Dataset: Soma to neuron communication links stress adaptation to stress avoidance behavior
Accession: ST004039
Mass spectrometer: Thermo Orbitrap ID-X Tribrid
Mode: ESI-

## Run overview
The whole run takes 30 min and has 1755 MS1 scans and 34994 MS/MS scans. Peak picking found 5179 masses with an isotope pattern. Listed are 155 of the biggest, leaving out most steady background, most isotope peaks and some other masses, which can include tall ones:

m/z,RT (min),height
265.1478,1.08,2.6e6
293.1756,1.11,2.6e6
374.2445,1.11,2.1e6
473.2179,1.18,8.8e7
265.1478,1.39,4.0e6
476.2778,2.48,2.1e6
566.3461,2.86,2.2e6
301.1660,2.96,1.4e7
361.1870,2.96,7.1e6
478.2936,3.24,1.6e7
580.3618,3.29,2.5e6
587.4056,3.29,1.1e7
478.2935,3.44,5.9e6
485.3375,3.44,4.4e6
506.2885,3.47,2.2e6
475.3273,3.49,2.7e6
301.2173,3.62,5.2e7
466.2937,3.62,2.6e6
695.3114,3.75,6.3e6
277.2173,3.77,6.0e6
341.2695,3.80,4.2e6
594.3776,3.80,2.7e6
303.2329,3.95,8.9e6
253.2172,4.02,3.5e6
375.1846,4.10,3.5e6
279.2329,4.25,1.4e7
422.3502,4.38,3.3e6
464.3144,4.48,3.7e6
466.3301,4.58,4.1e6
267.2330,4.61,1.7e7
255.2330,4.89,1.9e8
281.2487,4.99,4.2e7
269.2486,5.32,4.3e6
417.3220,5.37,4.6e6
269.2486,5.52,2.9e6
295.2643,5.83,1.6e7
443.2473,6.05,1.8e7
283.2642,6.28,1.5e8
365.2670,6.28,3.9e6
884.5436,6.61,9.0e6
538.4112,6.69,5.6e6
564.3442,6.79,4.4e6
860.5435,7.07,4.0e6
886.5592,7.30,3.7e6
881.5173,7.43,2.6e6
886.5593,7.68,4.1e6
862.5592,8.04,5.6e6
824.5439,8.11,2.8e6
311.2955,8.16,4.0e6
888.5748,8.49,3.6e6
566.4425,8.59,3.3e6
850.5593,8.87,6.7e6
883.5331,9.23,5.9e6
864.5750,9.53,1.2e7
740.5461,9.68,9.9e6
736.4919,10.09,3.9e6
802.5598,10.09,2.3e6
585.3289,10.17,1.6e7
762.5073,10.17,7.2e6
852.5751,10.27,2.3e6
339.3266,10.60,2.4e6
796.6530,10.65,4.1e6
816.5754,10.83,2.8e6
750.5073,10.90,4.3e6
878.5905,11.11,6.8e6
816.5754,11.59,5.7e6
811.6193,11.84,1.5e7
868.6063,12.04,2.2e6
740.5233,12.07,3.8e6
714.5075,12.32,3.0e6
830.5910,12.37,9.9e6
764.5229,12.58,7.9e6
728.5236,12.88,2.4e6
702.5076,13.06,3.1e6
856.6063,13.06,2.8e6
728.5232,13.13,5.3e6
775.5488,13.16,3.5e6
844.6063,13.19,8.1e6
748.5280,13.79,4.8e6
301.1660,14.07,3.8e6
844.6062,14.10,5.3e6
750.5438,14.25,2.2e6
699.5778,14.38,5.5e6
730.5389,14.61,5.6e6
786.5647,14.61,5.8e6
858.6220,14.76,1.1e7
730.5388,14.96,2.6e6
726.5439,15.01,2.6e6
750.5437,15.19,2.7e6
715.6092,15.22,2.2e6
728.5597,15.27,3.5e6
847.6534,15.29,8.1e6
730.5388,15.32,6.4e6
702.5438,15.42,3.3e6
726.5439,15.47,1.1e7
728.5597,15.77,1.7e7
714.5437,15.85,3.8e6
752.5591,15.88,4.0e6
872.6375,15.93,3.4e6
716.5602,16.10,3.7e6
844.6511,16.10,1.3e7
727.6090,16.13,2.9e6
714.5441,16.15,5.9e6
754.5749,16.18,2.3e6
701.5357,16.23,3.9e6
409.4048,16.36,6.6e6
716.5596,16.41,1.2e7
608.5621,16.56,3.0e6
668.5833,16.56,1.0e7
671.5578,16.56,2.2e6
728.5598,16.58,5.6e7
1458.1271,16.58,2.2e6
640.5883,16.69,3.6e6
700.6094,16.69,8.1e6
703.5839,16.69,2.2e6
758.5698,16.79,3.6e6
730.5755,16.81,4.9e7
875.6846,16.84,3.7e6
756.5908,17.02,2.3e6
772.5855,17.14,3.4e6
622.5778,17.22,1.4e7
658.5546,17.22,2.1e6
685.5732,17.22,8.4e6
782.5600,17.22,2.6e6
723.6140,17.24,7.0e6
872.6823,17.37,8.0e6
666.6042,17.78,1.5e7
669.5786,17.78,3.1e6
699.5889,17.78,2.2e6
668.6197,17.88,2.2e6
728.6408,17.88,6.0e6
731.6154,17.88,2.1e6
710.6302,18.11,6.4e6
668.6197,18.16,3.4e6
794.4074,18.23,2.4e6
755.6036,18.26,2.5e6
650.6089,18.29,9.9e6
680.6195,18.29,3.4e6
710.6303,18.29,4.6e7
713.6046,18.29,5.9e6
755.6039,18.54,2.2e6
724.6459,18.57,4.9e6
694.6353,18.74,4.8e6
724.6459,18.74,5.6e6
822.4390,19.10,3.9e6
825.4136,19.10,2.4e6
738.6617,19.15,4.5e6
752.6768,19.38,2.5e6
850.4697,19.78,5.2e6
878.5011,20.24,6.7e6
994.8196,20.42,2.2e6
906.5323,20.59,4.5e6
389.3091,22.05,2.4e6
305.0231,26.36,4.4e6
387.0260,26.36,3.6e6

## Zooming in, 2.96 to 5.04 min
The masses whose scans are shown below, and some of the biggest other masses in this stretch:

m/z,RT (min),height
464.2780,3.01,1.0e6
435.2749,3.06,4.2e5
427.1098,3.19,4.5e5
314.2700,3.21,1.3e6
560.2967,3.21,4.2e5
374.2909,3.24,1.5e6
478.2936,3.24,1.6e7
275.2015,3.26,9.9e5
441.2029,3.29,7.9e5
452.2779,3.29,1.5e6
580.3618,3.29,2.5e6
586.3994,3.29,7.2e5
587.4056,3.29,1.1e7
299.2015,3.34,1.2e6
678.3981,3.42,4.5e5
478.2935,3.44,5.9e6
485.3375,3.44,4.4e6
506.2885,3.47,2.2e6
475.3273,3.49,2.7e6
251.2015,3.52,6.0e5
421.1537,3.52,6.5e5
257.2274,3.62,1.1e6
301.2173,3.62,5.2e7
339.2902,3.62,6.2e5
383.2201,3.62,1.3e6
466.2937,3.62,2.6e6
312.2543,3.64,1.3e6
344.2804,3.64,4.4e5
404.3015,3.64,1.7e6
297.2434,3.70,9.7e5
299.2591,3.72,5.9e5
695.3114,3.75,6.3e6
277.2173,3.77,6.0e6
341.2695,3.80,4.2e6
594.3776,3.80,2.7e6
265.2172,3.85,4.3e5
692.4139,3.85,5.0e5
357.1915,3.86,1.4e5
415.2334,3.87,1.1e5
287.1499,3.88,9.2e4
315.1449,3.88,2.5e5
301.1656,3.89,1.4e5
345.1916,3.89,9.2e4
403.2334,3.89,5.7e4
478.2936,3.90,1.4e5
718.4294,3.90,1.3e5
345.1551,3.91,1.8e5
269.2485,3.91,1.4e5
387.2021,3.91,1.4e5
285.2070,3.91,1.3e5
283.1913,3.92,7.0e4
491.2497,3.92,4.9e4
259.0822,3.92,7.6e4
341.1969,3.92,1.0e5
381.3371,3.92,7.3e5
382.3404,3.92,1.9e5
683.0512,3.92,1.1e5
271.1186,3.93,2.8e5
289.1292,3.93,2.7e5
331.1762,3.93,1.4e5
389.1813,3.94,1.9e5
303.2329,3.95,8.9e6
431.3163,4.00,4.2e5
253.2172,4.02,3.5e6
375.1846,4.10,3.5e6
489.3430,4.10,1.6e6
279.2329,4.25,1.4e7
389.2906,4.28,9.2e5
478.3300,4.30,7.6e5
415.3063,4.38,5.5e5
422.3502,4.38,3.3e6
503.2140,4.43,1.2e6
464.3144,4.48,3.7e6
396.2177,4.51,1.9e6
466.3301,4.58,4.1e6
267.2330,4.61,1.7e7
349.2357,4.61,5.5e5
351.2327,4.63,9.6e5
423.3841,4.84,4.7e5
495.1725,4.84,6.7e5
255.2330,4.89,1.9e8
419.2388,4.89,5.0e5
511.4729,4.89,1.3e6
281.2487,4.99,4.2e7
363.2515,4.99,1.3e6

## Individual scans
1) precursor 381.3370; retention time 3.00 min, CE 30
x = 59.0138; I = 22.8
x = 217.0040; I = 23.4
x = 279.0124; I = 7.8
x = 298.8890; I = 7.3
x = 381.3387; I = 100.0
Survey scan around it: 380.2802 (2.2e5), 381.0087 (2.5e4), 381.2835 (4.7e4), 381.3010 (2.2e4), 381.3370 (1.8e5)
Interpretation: Ion formula probably C24H45O3-. A better scan would help confirm this.

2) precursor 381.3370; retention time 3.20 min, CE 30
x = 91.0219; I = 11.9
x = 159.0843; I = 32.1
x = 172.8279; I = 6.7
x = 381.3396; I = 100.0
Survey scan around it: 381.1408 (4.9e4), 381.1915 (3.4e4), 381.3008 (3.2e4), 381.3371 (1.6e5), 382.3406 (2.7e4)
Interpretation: Ion formula probably C24H45O3-. A better scan would help confirm this.

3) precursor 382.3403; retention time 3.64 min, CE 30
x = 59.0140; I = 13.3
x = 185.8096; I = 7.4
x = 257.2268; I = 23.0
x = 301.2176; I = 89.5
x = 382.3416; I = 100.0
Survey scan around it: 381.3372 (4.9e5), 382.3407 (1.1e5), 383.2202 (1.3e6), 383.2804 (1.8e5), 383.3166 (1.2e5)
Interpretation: Composition C24H45O3-; not identified further. The selected precursor is its M+1 isotope peak.

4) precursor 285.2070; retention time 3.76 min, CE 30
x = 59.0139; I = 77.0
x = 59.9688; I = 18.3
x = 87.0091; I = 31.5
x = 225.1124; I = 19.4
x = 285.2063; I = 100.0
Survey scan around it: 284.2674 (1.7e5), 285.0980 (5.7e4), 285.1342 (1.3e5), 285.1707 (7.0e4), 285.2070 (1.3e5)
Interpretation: Composition C16H29O4-; not identified further. Confidence 0.99.
Assigned peaks: m/z 285.2063 C16H29O4- precursor | m/z 87.0091 C3H3O3- | m/z 59.0139 C2H3O2-

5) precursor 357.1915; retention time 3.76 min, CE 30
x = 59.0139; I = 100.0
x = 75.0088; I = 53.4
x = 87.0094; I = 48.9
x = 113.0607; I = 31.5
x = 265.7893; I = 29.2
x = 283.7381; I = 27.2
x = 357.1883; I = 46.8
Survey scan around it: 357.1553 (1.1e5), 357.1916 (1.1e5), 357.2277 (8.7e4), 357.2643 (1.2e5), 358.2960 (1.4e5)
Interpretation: Composition C18H29O7-; not identified further. Confidence 0.92.
Assigned peaks: m/z 357.1883 C18H29O7- precursor | m/z 113.0607 C6H9O2- | m/z 87.0094 C3H3O3- | m/z 75.0088 C2H3O3- | m/z 59.0139 C2H3O2-

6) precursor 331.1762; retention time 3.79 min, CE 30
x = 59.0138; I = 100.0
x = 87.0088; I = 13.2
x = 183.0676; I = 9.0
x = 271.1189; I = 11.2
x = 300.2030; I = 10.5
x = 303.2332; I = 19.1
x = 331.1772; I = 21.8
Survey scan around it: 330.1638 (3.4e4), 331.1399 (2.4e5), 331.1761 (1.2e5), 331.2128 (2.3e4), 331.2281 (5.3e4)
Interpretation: Composition C16H27O7-; not identified further. Confidence 0.98.
Assigned peaks: m/z 331.1772 C16H27O7- precursor | m/z 271.1189 C13H19O6- (C3H8O lost) | m/z 87.0088 C3H3O3- | m/z 59.0138 C2H3O2-

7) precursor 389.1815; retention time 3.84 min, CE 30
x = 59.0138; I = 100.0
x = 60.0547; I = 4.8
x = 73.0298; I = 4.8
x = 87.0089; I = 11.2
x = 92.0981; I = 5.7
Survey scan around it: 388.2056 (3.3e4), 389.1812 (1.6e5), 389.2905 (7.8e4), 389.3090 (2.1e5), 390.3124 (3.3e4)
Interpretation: Composition C18H29O9-; not identified further. Confidence 0.97.
Assigned peaks: m/z 87.0089 C3H3O3- | m/z 73.0298 C3H5O2- | m/z 59.0138 C2H3O2-

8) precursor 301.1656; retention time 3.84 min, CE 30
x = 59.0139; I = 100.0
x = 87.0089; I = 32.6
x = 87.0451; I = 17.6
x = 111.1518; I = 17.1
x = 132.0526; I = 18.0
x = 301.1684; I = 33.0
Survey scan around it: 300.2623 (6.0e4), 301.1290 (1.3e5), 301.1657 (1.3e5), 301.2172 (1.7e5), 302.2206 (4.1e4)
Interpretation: Composition C15H25O6-; not identified further. Confidence 0.92.
Assigned peaks: m/z 301.1684 C15H25O6- precursor | m/z 87.0451 C4H7O2- | m/z 87.0089 C3H3O3- | m/z 59.0139 C2H3O2-

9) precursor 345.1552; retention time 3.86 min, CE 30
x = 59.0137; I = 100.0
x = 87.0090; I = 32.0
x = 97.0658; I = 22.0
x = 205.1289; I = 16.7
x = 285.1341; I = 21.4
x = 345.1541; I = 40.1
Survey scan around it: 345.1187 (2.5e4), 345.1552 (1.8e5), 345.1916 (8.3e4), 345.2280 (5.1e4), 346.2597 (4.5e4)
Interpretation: Composition C16H25O8-; not identified further. Confidence 0.98.
Assigned peaks: m/z 345.1541 C16H25O8- precursor | m/z 285.1341 C14H21O6- (C2H4O2 lost) | m/z 97.0658 C6H9O- | m/z 87.0090 C3H3O3- | m/z 59.0137 C2H3O2-

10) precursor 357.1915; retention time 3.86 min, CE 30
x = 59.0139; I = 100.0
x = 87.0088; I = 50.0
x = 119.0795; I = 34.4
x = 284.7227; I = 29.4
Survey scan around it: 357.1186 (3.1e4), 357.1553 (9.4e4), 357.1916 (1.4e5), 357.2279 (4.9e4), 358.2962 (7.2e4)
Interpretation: Composition C18H29O7-; not identified further. Confidence 0.94.
Assigned peaks: m/z 87.0088 C3H3O3- | m/z 59.0139 C2H3O2-

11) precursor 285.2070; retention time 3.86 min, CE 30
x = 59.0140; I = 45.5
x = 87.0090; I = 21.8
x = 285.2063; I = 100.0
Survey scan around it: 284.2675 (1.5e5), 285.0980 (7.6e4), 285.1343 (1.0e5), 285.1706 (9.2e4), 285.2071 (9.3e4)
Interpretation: Composition C16H29O4-; not identified further. Confidence 0.99.
Assigned peaks: m/z 285.2063 C16H29O4- precursor | m/z 87.0090 C3H3O3- | m/z 59.0140 C2H3O2-

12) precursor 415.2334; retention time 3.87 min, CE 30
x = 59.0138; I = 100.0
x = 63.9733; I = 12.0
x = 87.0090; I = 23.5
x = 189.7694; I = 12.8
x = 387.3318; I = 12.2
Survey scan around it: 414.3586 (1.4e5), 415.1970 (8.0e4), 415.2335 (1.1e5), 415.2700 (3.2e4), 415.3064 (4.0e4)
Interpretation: Composition C21H35O8-; not identified further. Confidence 0.93.
Assigned peaks: m/z 87.0090 C3H3O3- | m/z 59.0138 C2H3O2-

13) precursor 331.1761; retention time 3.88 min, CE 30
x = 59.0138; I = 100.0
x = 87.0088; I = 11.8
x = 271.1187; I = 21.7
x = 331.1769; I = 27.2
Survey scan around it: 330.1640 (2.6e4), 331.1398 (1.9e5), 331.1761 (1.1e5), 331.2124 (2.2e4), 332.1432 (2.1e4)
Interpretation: Composition C16H27O7-; not identified further. Confidence 0.98.
Assigned peaks: m/z 331.1769 C16H27O7- precursor | m/z 271.1187 C13H19O6- (C3H8O lost) | m/z 87.0088 C3H3O3- | m/z 59.0138 C2H3O2-

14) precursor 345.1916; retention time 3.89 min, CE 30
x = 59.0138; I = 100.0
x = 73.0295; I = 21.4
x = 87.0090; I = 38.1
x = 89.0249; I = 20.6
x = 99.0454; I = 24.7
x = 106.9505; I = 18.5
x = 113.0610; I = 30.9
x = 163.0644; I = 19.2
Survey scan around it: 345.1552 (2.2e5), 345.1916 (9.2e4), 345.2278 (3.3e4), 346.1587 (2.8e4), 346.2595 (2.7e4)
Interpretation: Composition C17H29O7-; not identified further. Confidence 0.98.
Assigned peaks: m/z 113.0610 C6H9O2- | m/z 99.0454 C5H7O2- | m/z 89.0249 C3H5O3- | m/z 87.0090 C3H3O3- | m/z 73.0295 C3H5O2- | m/z 59.0138 C2H3O2-

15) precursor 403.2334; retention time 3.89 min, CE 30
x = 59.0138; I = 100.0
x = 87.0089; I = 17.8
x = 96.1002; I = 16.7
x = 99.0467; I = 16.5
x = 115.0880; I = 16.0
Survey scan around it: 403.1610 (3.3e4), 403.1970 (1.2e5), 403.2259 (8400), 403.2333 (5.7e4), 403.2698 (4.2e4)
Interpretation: Composition C20H35O8-; not identified further. Confidence 0.97.
Assigned peaks: m/z 87.0089 C3H3O3- | m/z 59.0138 C2H3O2-

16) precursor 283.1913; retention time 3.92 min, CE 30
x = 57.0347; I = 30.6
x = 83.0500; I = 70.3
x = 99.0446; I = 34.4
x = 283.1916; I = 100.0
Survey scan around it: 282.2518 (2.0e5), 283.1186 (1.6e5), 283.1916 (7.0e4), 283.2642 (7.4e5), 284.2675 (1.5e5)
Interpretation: Composition C16H27O4-; not identified further. Confidence 0.99.
Assigned peaks: m/z 283.1916 C16H27O4- precursor | m/z 99.0446 C5H7O2- | m/z 83.0500 C5H7O- | m/z 57.0347 C3H5O-

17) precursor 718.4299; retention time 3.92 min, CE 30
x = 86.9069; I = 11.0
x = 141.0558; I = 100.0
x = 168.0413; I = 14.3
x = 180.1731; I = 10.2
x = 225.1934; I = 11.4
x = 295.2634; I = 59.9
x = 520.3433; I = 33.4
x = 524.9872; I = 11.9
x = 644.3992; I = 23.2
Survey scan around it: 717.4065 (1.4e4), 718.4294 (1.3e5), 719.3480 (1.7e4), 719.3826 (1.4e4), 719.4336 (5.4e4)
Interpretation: Unknown.

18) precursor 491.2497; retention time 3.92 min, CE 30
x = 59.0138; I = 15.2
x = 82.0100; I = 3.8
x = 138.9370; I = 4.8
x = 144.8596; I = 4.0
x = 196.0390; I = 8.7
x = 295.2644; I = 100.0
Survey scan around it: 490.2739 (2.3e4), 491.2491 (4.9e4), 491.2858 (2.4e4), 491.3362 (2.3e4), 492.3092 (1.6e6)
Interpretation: Ion formula probably C23H39O11-. This ion alone may not settle the call. Confidence 0.63. The spectrum may be mixed.
Assigned peaks: m/z 295.2644 C19H35O2- | m/z 59.0138 C2H3O2-

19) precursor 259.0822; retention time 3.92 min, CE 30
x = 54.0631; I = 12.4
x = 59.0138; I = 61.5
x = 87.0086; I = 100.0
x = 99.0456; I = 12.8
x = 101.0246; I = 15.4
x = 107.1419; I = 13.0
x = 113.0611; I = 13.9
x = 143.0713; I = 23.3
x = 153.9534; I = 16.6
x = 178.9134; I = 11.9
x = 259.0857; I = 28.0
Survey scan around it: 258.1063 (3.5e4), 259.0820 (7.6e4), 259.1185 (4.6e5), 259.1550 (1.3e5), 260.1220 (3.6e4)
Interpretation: Composition C11H15O7-; not identified further. Confidence 0.99.
Assigned peaks: m/z 143.0713 C7H11O3- | m/z 113.0611 C6H9O2- | m/z 101.0246 C4H5O3- | m/z 99.0456 C5H7O2- | m/z 87.0086 C3H3O3- | m/z 59.0138 C2H3O2-

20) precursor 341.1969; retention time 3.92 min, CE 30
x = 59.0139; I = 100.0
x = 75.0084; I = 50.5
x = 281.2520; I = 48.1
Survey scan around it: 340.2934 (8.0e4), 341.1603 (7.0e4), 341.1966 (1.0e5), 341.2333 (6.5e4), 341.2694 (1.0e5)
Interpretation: Ion formula probably C18H29O6-. A better scan would help confirm this. Confidence 0.89. The spectrum may be mixed.
Assigned peaks: m/z 75.0084 C2H3O3- | m/z 59.0139 C2H3O2-

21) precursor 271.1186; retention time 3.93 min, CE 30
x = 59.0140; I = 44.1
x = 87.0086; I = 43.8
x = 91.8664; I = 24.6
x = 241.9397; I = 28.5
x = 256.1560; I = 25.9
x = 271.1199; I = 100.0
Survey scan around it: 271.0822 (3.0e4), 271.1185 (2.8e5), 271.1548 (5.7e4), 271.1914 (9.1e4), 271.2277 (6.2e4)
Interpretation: Ion formula probably C13H19O6-. Confidence 0.72.
Assigned peaks: m/z 271.1199 C13H19O6- precursor | m/z 87.0086 C3H3O3- | m/z 59.0140 C2H3O2-

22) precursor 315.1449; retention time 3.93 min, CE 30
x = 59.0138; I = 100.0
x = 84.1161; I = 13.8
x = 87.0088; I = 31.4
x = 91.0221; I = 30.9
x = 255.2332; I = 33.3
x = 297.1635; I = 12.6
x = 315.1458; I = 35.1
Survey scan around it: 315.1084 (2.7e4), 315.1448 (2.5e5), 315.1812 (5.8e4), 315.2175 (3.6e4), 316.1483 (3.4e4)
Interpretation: Ion formula probably C15H23O7-. A better scan would help confirm this. Confidence 0.77.
Assigned peaks: m/z 315.1458 C15H23O7- precursor | m/z 87.0088 C3H3O3- | m/z 59.0138 C2H3O2-

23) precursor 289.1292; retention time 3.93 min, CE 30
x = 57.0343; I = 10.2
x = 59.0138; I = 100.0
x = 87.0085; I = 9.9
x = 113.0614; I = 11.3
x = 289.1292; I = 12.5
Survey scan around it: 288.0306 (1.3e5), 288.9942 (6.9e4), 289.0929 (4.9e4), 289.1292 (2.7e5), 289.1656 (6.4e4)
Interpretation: Ion formula probably C13H21O7-. Confidence 0.77.
Assigned peaks: m/z 289.1292 C13H21O7- precursor | m/z 113.0614 C6H9O2- | m/z 87.0085 C3H3O3- | m/z 59.0138 C2H3O2- | m/z 57.0343 C3H5O-

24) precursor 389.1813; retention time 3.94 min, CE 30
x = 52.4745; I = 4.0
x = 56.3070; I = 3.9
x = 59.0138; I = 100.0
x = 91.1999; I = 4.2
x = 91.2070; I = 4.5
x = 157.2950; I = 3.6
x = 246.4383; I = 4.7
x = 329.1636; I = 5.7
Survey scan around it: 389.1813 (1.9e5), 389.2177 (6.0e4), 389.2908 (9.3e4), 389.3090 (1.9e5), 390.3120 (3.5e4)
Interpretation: Composition C18H29O9-; not identified further. Confidence 0.97. The spectrum may be mixed.
Assigned peaks: m/z 59.0138 C2H3O2-

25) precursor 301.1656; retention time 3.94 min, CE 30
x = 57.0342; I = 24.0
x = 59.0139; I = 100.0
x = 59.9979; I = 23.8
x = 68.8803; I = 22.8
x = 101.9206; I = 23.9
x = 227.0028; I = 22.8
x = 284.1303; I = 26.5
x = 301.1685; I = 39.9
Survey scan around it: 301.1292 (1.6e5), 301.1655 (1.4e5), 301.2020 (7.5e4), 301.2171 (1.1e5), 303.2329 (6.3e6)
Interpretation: Ion formula probably C15H25O6-. Confidence 0.62. The spectrum may be mixed.
Assigned peaks: m/z 301.1685 C15H25O6- precursor | m/z 59.0139 C2H3O2- | m/z 57.0342 C3H5O-

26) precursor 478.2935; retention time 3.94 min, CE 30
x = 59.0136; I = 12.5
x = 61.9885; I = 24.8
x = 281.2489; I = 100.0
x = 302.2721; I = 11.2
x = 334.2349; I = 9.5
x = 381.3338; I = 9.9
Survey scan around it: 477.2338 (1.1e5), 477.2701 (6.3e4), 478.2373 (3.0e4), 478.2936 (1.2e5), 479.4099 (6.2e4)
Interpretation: Composition C23H45NO7P-; not identified further. Confidence 1.00. Likely class: Glycerophospholipids.
Assigned peaks: m/z 281.2489 C18H33O2- | m/z 59.0136 C2H3O2-

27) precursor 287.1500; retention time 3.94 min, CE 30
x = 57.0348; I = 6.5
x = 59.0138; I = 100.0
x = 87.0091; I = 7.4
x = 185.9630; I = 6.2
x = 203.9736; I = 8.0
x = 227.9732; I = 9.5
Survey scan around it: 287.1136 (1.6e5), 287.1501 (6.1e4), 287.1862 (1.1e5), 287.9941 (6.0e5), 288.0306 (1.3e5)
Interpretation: Ion formula probably C14H23O6-. Confidence 0.57. The spectrum may be mixed.
Assigned peaks: m/z 87.0091 C3H3O3- | m/z 59.0138 C2H3O2- | m/z 57.0348 C3H5O-

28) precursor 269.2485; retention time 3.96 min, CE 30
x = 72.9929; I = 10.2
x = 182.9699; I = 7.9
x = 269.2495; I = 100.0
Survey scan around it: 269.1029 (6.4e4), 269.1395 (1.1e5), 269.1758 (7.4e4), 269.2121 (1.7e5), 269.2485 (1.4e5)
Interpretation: Composition C17H33O2-; not identified further. A better scan would help confirm this. The spectrum may be mixed.

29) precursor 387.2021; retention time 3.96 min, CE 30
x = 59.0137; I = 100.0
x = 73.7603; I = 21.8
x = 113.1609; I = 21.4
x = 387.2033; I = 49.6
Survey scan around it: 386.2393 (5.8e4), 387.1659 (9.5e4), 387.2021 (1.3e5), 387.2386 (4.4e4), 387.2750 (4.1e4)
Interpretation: Composition C19H31O8-; not identified further. A better scan would help confirm this. Confidence 0.97. The spectrum may be mixed.
Assigned peaks: m/z 387.2033 C19H31O8- precursor | m/z 59.0137 C2H3O2-

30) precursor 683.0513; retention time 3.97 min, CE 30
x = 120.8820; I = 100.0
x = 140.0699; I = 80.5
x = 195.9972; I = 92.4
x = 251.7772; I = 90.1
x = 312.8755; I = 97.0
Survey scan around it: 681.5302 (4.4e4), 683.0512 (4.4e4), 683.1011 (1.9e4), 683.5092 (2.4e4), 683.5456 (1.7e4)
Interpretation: Reads as inorganic or metal-containing ion. Confidence 0.65. The spectrum may be mixed.

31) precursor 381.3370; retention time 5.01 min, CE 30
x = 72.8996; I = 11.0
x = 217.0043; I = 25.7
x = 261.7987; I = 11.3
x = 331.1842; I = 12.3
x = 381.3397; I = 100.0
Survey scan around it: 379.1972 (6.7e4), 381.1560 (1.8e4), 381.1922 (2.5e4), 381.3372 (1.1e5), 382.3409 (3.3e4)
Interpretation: Ion formula probably C24H45O3-. A better scan would help confirm this.

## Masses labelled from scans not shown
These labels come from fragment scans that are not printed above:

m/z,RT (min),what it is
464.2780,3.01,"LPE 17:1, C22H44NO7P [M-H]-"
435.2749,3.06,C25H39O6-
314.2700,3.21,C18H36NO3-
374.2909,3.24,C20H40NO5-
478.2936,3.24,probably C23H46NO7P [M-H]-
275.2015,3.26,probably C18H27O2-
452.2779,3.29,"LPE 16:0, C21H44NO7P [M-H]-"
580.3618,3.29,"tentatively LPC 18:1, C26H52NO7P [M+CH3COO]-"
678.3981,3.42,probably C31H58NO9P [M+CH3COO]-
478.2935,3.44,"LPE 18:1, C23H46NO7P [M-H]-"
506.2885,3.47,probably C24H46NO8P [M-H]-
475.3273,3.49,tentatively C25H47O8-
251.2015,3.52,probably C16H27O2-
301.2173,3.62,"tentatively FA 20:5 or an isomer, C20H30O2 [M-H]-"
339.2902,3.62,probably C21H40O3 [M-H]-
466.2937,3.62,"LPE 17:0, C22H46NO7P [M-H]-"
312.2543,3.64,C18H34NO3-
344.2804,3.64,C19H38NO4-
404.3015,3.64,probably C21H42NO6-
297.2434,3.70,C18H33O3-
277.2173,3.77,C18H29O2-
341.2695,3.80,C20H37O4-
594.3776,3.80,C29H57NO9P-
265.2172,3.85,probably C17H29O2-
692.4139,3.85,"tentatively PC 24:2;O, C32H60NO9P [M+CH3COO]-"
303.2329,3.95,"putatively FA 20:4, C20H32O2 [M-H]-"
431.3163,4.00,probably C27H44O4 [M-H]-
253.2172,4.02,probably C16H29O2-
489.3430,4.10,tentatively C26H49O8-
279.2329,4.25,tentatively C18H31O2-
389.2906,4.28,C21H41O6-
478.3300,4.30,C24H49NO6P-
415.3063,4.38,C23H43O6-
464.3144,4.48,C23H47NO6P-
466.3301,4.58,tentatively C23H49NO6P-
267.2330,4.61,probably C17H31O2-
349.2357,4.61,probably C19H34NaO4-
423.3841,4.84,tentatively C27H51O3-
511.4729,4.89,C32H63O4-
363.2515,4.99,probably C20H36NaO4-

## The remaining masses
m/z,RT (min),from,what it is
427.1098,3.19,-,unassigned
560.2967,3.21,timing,probably [M-H+CH3COONa]- of the molecule that gives 478.2936 (C23H46NO7P)
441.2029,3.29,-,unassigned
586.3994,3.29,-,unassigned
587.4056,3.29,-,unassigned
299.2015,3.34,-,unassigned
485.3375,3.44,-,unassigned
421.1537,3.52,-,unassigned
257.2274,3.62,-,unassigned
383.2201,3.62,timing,probably [M-H+CH3COONa]- of the molecule that gives 301.2173 (tentatively FA 20:5 or an isomer)
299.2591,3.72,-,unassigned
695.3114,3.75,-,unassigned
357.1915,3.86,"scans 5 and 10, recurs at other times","C18H29O7- (perhaps background, or a peak's tail)"
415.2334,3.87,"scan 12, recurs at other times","C21H35O8- (perhaps background, or a peak's tail)"
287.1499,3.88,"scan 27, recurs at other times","tentatively C14H23O6- (the spectrum may be mixed) (perhaps background, or a peak's tail)"
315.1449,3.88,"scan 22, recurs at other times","tentatively C15H23O7- (perhaps background, or a peak's tail)"
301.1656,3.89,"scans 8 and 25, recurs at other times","C15H25O6- (perhaps background, or a peak's tail)"
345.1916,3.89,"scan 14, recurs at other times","C17H29O7- (perhaps background, or a peak's tail)"
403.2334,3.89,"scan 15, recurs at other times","C20H35O8- (perhaps background, or a peak's tail)"
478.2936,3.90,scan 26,C23H45NO7P-
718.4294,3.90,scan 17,unassigned
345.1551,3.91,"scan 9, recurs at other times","C16H25O8- (perhaps background, or a peak's tail)"
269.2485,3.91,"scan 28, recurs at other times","probably C17H33O2- (the spectrum may be mixed) (perhaps background, or a peak's tail)"
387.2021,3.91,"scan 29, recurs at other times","probably C19H31O8- (the spectrum may be mixed) (perhaps background, or a peak's tail)"
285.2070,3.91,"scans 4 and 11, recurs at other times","C16H29O4- (perhaps background, or a peak's tail)"
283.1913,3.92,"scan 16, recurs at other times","C16H27O4- (perhaps background, or a peak's tail)"
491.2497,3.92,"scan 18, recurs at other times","tentatively C23H39O11- (the spectrum may be mixed) (perhaps background, or a peak's tail)"
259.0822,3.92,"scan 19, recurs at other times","C11H15O7- (perhaps background, or a peak's tail)"
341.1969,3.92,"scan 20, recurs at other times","tentatively C18H29O6- (the spectrum may be mixed) (perhaps background, or a peak's tail)"
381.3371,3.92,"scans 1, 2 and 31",tentatively C24H45O3-
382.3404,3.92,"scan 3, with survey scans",probably an isotope peak of 381.3371
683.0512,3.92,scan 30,probably an inorganic or metal-containing ion
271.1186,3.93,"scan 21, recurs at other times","tentatively C13H19O6- (perhaps background, or a peak's tail)"
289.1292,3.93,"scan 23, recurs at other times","tentatively C13H21O7- (perhaps background, or a peak's tail)"
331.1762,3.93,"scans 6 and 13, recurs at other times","C16H27O7- (perhaps background, or a peak's tail)"
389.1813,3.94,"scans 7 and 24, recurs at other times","C18H29O9- (perhaps background, or a peak's tail)"
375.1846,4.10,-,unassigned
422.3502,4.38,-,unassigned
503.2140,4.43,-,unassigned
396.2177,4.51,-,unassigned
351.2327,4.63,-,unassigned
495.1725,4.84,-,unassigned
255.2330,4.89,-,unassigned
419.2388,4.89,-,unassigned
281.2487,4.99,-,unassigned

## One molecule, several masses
- At 3.24 min, 2 masses probably come from one molecule, C23H46NO7P: 478.2936 [M-H]- and 560.2967 [M-H+CH3COONa]-.
- At 3.62 min, 2 masses probably come from one molecule, tentatively FA 20:5 or an isomer (C20H30O2): 301.2173 [M-H]- and 383.2201 [M-H+CH3COONa]-.